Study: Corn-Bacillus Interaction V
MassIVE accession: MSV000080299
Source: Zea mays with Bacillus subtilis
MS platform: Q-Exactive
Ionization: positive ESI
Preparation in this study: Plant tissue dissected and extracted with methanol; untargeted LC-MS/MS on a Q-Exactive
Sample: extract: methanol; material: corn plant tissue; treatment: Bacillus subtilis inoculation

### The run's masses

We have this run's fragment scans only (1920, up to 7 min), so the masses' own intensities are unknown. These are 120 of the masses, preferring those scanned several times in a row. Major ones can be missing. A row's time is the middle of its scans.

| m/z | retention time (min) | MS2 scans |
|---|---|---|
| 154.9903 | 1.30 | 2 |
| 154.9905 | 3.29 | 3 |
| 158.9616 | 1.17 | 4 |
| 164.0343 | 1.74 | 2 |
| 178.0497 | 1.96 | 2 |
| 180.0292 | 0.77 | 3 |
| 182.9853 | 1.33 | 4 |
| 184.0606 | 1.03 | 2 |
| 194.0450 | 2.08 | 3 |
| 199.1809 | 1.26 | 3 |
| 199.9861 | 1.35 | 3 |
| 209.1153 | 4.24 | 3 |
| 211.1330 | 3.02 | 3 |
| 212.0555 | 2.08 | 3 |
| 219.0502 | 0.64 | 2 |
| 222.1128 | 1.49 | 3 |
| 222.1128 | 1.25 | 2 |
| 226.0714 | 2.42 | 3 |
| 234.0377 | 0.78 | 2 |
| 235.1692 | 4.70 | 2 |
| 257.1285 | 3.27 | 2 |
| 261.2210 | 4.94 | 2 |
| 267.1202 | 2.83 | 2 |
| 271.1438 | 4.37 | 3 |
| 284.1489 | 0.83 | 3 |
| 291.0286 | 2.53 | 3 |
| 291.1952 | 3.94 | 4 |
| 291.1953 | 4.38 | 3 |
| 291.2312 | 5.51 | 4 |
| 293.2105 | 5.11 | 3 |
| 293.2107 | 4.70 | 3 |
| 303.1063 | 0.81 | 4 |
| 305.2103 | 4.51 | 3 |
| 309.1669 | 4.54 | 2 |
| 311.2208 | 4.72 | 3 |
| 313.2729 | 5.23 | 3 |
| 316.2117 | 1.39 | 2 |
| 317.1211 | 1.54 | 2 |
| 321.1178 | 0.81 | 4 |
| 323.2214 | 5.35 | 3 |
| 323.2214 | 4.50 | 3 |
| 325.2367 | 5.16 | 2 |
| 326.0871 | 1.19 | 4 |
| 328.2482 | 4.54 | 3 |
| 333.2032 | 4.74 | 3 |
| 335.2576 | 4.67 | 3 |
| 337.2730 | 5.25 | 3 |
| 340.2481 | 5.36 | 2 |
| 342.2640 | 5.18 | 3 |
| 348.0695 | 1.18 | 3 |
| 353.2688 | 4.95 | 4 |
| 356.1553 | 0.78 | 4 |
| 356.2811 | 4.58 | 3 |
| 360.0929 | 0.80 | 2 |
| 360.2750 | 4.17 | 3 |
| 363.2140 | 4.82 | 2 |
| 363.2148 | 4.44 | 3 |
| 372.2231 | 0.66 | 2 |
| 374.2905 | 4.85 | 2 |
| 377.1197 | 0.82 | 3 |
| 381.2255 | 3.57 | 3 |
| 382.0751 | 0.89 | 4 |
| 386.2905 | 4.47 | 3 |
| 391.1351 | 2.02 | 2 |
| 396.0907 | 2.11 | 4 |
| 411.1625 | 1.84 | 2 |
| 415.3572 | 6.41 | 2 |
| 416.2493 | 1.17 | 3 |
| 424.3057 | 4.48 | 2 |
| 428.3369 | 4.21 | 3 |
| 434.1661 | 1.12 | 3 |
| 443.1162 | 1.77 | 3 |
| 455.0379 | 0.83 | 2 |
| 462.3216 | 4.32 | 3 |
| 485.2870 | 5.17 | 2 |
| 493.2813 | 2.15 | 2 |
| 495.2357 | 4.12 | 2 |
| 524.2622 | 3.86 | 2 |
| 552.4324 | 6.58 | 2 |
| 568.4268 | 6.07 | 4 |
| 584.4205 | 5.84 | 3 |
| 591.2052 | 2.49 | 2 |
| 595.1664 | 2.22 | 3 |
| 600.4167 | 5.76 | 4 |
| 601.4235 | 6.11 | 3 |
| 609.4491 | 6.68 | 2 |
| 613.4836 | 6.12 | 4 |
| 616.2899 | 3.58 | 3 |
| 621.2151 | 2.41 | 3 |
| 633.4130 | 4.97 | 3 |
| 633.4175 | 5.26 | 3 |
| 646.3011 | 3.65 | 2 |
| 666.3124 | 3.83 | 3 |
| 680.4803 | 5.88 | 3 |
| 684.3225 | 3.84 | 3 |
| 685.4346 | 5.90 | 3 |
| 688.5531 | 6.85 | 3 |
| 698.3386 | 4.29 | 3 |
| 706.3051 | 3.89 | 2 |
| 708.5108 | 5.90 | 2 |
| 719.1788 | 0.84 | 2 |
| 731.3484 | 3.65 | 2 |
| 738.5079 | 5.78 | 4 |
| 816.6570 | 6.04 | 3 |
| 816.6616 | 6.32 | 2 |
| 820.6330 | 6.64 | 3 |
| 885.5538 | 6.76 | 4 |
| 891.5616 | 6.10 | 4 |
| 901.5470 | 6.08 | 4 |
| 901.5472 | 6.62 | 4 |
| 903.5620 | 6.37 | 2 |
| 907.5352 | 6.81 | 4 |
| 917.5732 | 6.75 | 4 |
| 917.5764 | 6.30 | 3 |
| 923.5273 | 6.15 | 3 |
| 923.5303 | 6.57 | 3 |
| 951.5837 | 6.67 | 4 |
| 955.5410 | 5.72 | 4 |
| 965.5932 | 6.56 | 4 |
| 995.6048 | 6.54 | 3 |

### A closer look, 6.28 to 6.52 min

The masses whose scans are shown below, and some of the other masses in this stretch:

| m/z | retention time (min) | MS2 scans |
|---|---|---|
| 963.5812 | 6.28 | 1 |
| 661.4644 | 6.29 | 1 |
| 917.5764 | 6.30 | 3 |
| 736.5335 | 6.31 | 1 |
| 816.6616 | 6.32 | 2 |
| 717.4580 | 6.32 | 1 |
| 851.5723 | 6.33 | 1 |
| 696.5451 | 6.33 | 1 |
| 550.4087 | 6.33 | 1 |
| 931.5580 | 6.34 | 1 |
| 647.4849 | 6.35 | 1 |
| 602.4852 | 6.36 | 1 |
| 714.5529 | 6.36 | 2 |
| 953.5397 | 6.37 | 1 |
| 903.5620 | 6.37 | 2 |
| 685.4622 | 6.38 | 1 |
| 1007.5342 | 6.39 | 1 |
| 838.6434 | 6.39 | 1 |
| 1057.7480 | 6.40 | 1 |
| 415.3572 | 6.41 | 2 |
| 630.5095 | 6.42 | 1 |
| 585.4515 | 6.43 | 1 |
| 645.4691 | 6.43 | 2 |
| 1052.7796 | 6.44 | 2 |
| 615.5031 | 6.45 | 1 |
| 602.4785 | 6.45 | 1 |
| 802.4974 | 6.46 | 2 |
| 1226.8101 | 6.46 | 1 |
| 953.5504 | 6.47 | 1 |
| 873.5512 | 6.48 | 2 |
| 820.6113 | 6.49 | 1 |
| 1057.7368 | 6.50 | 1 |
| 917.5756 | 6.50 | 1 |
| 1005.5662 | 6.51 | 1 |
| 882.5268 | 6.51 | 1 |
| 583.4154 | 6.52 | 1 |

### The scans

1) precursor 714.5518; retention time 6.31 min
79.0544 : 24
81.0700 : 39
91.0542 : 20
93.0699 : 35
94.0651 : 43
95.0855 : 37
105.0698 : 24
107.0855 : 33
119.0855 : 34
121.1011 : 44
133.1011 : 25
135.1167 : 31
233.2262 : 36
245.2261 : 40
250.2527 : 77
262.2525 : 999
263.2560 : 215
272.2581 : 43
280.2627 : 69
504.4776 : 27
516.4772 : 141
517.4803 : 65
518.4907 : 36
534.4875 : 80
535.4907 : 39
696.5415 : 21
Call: Tentatively the lipid HexCer 34:2;O3 (C40H75NO9, [M+H]+).
Fragment ions: m/z 94.0651 C6H8N+; m/z 245.2261 C18H29+; m/z 250.2527 C17H32N+; m/z 262.2525 C18H32N+; m/z 272.2581 C16H34NO2+; m/z 280.2627 C18H34NO+; m/z 516.4772 C34H62NO2+; m/z 534.4875 C34H64NO3+

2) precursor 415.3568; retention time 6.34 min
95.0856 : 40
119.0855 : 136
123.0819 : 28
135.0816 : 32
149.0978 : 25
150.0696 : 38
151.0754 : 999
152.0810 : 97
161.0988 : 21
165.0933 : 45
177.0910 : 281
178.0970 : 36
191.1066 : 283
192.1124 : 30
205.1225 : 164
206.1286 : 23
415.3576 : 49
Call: Ion formula probably C28H47O2+.
Chance of each structure for C28H46O2 [M+H]+: CC(C)=CCCC(C)CCCC(C)CCCC1(C)CCc2cc(O)c(C)c(C)c2O1 (0.28); CC(C)=CCCC(C)CCCC(C)CCCC1(C)CCc2c(C)c(O)cc(C)c2O1 (0.13); not listed (0.59)
Fragment ions: m/z 95.0856 C7H11+; m/z 119.0855 C9H11+; m/z 151.0754 C9H11O2+; m/z 177.0910 C11H13O2+; m/z 191.1066 C12H15O2+; m/z 205.1225 C13H17O2+; m/z 415.3576 precursor

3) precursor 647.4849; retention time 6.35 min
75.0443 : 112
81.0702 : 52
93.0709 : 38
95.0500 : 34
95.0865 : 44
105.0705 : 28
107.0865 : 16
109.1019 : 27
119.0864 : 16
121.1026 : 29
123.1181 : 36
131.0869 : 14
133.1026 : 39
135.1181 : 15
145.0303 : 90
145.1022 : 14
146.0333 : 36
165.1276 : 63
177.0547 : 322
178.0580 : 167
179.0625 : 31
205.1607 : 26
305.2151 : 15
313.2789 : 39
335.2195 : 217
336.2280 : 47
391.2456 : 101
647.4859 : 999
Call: Likely formula C37H68O7 ([M+Na]+, ion C37H68NaO7+). This scan alone may not settle the call.
Fragment ions: m/z 75.0443 C3H7O2+; m/z 81.0702 C6H9+; m/z 93.0709 C7H9+; m/z 95.0500 C6H7O+; m/z 95.0865 C7H11+; m/z 105.0705 C8H9+; m/z 107.0865 C8H11+; m/z 109.1019 C8H13+; m/z 119.0864 C9H11+; m/z 165.1276 C11H17O+; m/z 177.0547 C10H9O3+; m/z 335.2195 C18H32NaO4+; m/z 391.2456 C21H36NaO5+; m/z 647.4859 precursor

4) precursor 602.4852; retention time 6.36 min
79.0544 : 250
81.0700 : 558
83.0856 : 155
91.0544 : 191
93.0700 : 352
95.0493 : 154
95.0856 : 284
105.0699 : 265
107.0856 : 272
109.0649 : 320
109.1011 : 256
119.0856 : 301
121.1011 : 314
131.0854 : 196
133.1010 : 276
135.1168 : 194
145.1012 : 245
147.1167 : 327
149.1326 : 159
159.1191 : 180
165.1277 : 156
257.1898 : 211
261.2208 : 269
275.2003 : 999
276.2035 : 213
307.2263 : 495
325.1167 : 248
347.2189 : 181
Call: By mass alone: 149.1326 C11H17+, 147.1167 C11H15+, 145.1012 C11H13+, 135.1168 C10H15+, 133.1010 C10H13+, 131.0854 C10H11+, 119.0856 C9H11+, 109.1011 C8H13+, 107.0856 C8H11+, 105.0699 C8H9+, 95.0856 C7H11+, 93.0700 C7H9+, 91.0544 C7H7+, 83.0856 C6H11+, 81.0700 C6H9+, 79.0544 C6H7+. Often a marker: 91.0544 (benzyl or tropylium); isomers are possible.

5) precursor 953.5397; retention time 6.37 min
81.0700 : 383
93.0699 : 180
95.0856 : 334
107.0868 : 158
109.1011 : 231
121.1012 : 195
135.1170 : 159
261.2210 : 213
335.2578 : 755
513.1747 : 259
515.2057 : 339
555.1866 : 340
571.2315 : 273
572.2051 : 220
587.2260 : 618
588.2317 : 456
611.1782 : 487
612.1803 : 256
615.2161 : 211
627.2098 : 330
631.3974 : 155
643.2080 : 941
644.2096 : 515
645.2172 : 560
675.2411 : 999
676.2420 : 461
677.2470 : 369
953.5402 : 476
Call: Ion formula probably C56H74N4NaO8+. This ion alone may not settle the call.
Fragment ions: m/z 81.0700 C6H9+; m/z 93.0699 C7H9+; m/z 95.0856 C7H11+; m/z 109.1011 C8H13+; m/z 135.1170 C10H15+; m/z 261.2210 C18H29O+; m/z 611.1782 C35H28N2NaO7+; m/z 615.2161 C37H31N2O7+; m/z 627.2098 C36H32N2NaO7+; m/z 643.2080 C36H32N2NaO8+; m/z 644.2096 C36H33N2NaO8+•; m/z 645.2172 C36H34N2NaO8+; m/z 953.5402 precursor

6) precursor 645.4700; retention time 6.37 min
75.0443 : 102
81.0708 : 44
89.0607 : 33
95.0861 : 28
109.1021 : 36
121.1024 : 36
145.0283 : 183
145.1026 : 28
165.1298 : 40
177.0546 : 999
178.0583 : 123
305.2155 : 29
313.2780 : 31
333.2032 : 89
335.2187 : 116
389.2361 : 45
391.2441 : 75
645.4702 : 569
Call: Ion formula probably C39H65O7+. This scan alone may not settle the call.
Chance of each structure: COc1cc(C=CC(=O)OCCCCCCCCCCCCCCCCCCCCCCCCCC(=O)OCC(O)CO)ccc1O as [M+H-H2O]+ (0.20); COc1cc(C=CC(=O)OCC2COC(=O)CCCCCCCCCCCCCCCCCCCCCCCCCO2)ccc1O as [M+H]+ (in silico) (0.08); not listed (0.72)
Fragment ions: m/z 75.0443 C3H7O2+; m/z 81.0708 C6H9+; m/z 145.0283 C9H5O2+; m/z 177.0546 C10H9O3+; m/z 645.4702 precursor

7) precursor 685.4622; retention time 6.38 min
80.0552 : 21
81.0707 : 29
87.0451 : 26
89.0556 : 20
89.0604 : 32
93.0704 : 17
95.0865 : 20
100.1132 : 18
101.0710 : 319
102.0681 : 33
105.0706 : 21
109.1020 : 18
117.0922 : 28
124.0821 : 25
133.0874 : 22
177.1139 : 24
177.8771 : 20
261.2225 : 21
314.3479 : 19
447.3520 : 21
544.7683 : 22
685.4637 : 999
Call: By mass alone: 109.1020 C8H13+, 105.0706 C8H9+, 101.0710 C4H9N2O+, 95.0865 C7H11+, 93.0704 C7H9+, 89.0604 C4H9O2+, 87.0451 C4H7O2+, 81.0707 C6H9+.

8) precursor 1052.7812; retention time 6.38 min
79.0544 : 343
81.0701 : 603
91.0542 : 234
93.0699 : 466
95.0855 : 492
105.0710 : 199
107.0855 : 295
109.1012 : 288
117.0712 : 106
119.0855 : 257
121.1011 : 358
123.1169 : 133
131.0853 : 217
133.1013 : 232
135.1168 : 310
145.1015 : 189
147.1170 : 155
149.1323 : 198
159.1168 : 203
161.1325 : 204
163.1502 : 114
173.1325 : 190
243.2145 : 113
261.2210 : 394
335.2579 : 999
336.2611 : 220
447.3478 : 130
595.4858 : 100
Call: By mass alone: 173.1325 C13H17+, 161.1325 C12H17+, 159.1168 C12H15+, 149.1323 C11H17+, 147.1170 C11H15+, 145.1015 C11H13+, 135.1168 C10H15+, 133.1013 C10H13+, 131.0853 C10H11+, 123.1169 C9H15+, 119.0855 C9H11+, 109.1012 C8H13+, 107.0855 C8H11+, 95.0855 C7H11+, 93.0699 C7H9+, 91.0542 C7H7+, 81.0701 C6H9+, 79.0544 C6H7+. Often a marker: 91.0542 (benzyl or tropylium); isomers are possible.

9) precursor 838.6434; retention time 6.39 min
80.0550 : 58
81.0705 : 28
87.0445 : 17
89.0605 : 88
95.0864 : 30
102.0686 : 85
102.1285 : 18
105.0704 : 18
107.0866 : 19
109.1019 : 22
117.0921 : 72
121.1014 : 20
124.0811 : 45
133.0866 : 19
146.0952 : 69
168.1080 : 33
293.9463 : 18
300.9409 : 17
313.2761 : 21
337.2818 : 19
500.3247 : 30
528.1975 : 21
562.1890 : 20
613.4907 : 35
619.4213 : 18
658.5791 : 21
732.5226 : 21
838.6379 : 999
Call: Ion formula probably C46H89NNaO10+. This ion alone may not settle the call.

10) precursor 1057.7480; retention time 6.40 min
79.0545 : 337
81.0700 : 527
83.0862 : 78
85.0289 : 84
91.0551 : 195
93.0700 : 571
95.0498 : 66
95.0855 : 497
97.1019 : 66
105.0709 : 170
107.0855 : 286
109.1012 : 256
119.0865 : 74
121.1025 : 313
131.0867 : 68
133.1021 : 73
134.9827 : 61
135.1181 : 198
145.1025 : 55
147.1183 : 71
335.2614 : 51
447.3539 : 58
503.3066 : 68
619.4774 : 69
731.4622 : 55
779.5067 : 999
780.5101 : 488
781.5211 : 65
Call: By mass alone: 133.1021 C10H13+, 119.0865 C9H11+, 109.1012 C8H13+, 107.0855 C8H11+, 105.0709 C8H9+, 97.1019 C7H13+, 95.0855 C7H11+, 95.0498 C6H7O+, 93.0700 C7H9+, 91.0551 C7H7+, 85.0289 C4H5O2+, 83.0862 C6H11+, 81.0700 C6H9+, 79.0545 C6H7+. Often a marker: 91.0551 (benzyl or tropylium); isomers are possible.

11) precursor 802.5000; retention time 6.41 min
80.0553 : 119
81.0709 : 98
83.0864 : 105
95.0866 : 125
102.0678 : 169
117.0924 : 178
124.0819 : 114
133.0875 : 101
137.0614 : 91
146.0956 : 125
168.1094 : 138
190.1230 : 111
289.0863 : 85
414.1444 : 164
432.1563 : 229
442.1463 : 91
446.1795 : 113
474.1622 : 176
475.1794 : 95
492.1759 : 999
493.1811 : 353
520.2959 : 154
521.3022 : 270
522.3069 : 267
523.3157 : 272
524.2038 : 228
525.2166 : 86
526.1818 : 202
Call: By mass alone: 95.0866 C7H11+, 83.0864 C6H11+, 81.0709 C6H9+.

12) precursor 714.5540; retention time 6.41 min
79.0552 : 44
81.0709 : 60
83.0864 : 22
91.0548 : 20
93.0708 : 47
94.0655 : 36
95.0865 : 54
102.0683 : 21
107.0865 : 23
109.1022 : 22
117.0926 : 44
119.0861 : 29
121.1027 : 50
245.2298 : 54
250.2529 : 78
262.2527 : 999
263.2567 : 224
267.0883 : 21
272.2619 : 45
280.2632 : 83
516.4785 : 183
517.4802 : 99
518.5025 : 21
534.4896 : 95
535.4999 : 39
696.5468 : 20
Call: Tentatively the lipid HexCer 34:2;O3 (C40H75NO9, [M+H]+).
Fragment ions: m/z 79.0552 C6H7+; m/z 81.0709 C6H9+; m/z 93.0708 C7H9+; m/z 95.0865 C7H11+; m/z 250.2529 C17H32N+; m/z 262.2527 C18H32N+; m/z 280.2632 C18H34NO+; m/z 516.4785 C34H62NO2+; m/z 534.4896 C34H64NO3+

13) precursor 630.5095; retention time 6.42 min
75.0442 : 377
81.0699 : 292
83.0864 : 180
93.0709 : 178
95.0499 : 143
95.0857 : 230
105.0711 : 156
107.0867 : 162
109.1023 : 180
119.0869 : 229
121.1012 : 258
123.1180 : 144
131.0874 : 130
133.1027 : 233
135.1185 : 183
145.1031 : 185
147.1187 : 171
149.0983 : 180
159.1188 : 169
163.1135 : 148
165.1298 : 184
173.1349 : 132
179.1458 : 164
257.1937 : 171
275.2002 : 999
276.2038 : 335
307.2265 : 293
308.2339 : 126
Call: Likely formula C39H64O5 ([M+NH4]+, ion C39H68NO5+).

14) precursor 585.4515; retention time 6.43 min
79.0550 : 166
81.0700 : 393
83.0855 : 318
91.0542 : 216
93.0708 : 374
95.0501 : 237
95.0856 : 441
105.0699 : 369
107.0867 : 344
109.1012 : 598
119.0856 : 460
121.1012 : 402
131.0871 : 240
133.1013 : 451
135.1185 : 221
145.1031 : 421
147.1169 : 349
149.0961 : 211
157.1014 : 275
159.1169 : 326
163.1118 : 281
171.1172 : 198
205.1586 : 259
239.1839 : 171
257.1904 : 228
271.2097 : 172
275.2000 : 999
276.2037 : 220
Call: Ion formula probably C37H61O5+.
Fragment ions: m/z 79.0550 C6H7+; m/z 81.0700 C6H9+; m/z 83.0855 C6H11+; m/z 91.0542 C7H7+; m/z 93.0708 C7H9+; m/z 95.0501 C6H7O+; m/z 95.0856 C7H11+; m/z 105.0699 C8H9+; m/z 109.1012 C8H13+; m/z 119.0856 C9H11+; m/z 133.1013 C10H13+; m/z 147.1169 C11H15+; m/z 149.0961 C10H13O+; m/z 157.1014 C12H13+; m/z 159.1169 C12H15+; m/z 163.1118 C11H15O+; m/z 171.1172 C13H15+; m/z 205.1586 C14H21O+; m/z 257.1904 C18H25O+; m/z 275.2000 C18H27O2+

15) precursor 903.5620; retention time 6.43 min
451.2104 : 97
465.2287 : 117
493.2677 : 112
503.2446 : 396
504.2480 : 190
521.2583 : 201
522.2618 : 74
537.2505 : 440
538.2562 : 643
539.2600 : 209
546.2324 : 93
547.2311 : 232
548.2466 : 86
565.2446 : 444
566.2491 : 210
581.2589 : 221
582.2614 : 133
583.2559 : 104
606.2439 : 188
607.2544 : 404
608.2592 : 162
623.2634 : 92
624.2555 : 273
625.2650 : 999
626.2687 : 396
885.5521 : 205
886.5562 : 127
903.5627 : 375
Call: Ion formula probably C55H75N4O7+. This scan alone may not settle the call.
Fragment ions: m/z 521.2583 C34H35NO4+•; m/z 537.2505 C32H33N4O4+; m/z 548.2466 C35H34NO5+; m/z 565.2446 C33H33N4O5+; m/z 582.2614 C34H36N3O6+; m/z 583.2559 C33H35N4O6+; m/z 606.2439 C35H34N4O6+•; m/z 607.2544 C35H35N4O6+; m/z 624.2555 C35H36N4O7+•; m/z 625.2650 C35H37N4O7+; m/z 885.5521 C55H73N4O6+ (H2O lost); m/z 886.5562 C55H74N4O6+•; m/z 903.5627 precursor

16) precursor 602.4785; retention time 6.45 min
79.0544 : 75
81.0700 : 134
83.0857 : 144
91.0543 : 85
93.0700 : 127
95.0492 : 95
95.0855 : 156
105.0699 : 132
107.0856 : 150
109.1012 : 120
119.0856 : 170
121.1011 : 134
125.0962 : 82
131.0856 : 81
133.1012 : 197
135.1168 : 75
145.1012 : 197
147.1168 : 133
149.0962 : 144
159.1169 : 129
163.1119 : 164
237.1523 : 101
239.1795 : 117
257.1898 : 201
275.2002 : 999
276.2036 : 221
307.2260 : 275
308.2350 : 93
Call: Ion formula probably C37H64NO5+.
Fragment ions: m/z 79.0544 C6H7+; m/z 81.0700 C6H9+; m/z 83.0857 C6H11+; m/z 91.0543 C7H7+; m/z 93.0700 C7H9+; m/z 95.0492 C6H7O+; m/z 95.0855 C7H11+; m/z 105.0699 C8H9+; m/z 107.0856 C8H11+; m/z 109.1012 C8H13+; m/z 119.0856 C9H11+; m/z 125.0962 C8H13O+; m/z 131.0856 C10H11+; m/z 133.1012 C10H13+; m/z 135.1168 C10H15+; m/z 145.1012 C11H13+; m/z 147.1168 C11H15+; m/z 149.0962 C10H13O+; m/z 159.1169 C12H15+; m/z 163.1119 C11H15O+; m/z 237.1523 C17H19N+•; m/z 239.1795 C18H23+; m/z 257.1898 C18H25O+; m/z 275.2002 C18H27O2+; m/z 307.2260 C19H31O3+

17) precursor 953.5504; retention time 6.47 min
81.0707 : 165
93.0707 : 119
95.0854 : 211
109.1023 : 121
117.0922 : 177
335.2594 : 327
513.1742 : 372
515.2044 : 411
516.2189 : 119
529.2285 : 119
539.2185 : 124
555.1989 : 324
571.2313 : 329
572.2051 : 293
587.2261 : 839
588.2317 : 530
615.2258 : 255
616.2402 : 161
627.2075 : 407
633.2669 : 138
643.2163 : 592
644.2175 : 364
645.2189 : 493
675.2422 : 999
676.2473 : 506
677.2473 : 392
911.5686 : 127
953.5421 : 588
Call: By mass alone: 95.0854 C7H11+, 93.0707 C7H9+, 81.0707 C6H9+.

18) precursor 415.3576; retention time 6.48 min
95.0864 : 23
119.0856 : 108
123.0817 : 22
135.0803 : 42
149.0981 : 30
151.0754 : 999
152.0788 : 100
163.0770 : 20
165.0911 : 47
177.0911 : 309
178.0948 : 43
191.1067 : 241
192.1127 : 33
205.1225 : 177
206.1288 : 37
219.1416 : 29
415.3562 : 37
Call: Ion formula probably C28H47O2+. Class: Prenol lipids.
Chance of each structure for C28H46O2 [M+H]+: CC(C)=CCCC(C)CCCC(C)CCCC1(C)CCc2cc(O)c(C)c(C)c2O1 (0.28); CC(C)=CCCC(C)CCCC(C)CCCC1(C)CCc2c(C)c(O)cc(C)c2O1 (0.13); not listed (0.59)
Fragment ions: m/z 119.0856 C9H11+; m/z 135.0803 C9H11O+; m/z 151.0754 C9H11O2+; m/z 165.0911 C10H13O2+; m/z 177.0911 C11H13O2+; m/z 191.1067 C12H15O2+; m/z 205.1225 C13H17O2+; m/z 415.3562 precursor

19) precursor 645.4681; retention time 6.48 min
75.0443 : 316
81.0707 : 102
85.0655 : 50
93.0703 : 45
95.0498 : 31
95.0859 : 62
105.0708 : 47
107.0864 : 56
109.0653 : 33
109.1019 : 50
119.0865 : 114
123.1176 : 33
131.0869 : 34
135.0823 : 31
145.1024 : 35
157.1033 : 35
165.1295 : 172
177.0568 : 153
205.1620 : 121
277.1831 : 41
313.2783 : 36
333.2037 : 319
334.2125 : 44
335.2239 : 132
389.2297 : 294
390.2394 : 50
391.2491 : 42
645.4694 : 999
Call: Ion formula probably C37H66NaO7+. This scan alone may not settle the call.
Chance of each structure for C37H66O7 [M+Na]+: Bullatacin, CCCCCCCCCCC(O)C1CCC(C2CCC(C(O)CCCCCCCCCCC(O)CC3=CC(C)OC3=O)O2)O1 (0.16); Squamocin, CCCCCCC(O)CCCC(O)C1CCC(C2CCC(C(O)CCCCCCCCCCCCC3=CC(C)OC3=O)O2)O1 (0.06); Bullatacinone, CCCCCCCCCCC(O)C1CCC(C2CCC(C(O)CCCCCCCCCCC3CC(CC(C)=O)C(=O)O3)O2)O1 (0.04); not listed (0.74)
Fragment ions: m/z 75.0443 C3H7O2+; m/z 81.0707 C6H9+; m/z 85.0655 C5H9O+; m/z 93.0703 C7H9+; m/z 95.0498 C6H7O+; m/z 95.0859 C7H11+; m/z 105.0708 C8H9+; m/z 107.0864 C8H11+; m/z 109.0653 C7H9O+; m/z 109.1019 C8H13+; m/z 119.0865 C9H11+; m/z 123.1176 C9H15+; m/z 333.2037 C18H30NaO4+; m/z 335.2239 C20H31O4+; m/z 389.2297 C21H34NaO5+; m/z 390.2394 C21H35NaO5+•; m/z 391.2491 C23H35O5+; m/z 645.4694 precursor

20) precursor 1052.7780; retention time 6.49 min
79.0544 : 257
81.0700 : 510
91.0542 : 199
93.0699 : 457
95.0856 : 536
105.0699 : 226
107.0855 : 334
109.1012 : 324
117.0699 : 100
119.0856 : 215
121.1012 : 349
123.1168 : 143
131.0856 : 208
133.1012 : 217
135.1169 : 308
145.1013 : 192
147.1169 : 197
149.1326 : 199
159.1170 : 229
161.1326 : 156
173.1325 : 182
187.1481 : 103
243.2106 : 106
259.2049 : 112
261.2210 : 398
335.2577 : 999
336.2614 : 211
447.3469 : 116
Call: By mass alone: 173.1325 C13H17+, 161.1326 C12H17+, 159.1170 C12H15+, 149.1326 C11H17+, 147.1169 C11H15+, 145.1013 C11H13+, 135.1169 C10H15+, 133.1012 C10H13+, 131.0856 C10H11+, 123.1168 C9H15+, 119.0856 C9H11+, 117.0699 C9H9+, 109.1012 C8H13+, 107.0855 C8H11+, 105.0699 C8H9+, 95.0856 C7H11+, 93.0699 C7H9+, 91.0542 C7H7+, 81.0700 C6H9+, 79.0544 C6H7+. Often a marker: 91.0542 (benzyl or tropylium); isomers are possible.

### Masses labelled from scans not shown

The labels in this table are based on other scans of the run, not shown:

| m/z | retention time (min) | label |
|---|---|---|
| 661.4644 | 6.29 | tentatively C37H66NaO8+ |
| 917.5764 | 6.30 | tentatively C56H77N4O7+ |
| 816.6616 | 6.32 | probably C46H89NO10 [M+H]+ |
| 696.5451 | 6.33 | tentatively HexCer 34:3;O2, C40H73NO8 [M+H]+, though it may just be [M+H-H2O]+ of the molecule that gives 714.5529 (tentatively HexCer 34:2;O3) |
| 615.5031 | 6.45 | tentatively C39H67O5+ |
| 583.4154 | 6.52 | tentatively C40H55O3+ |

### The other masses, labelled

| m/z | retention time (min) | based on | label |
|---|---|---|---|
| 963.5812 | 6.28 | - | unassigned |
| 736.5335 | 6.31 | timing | probably [M+Na]+ of the molecule that gives 714.5529 (tentatively HexCer 34:2;O3) |
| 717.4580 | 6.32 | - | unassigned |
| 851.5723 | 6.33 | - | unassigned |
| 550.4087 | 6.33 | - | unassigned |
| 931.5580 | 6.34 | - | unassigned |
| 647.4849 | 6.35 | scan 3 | probably C37H68O7 [M+Na]+ |
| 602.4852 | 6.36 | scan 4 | unassigned |
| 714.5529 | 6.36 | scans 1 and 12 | tentatively HexCer 34:2;O3, C40H75NO9 [M+H]+ |
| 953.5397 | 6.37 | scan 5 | tentatively C56H74N4NaO8+ |
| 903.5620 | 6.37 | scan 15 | tentatively C55H75N4O7+ |
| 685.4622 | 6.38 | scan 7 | unassigned |
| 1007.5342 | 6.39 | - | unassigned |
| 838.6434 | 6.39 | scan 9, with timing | probably [M+Na]+ of the molecule that gives 816.6616 (C46H89NO10) |
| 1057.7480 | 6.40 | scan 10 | unassigned |
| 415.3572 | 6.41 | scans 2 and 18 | tentatively C28H47O2+ |
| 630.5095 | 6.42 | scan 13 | probably C39H64O5 [M+NH4]+ |
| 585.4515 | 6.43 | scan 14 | tentatively C37H61O5+ |
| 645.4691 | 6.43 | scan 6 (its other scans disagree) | tentatively C39H65O7+ |
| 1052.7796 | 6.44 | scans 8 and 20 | unassigned |
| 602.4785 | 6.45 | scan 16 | tentatively C37H64NO5+ |
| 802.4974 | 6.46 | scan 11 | unassigned |
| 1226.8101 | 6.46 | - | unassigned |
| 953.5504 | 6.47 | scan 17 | unassigned |
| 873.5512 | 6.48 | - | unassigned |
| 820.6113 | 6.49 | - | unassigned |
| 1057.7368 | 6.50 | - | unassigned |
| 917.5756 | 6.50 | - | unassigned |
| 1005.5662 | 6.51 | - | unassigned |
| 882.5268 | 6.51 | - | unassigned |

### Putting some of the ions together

- At 6.32 min, 2 masses probably come from one molecule, C46H89NO10: 816.6616 [M+H]+ and 838.6434 [M+Na]+.
- At 6.36 min, 2 masses probably come from one molecule, tentatively HexCer 34:2;O3 (C40H75NO9): 714.5529 [M+H]+ and 736.5335 [M+Na]+.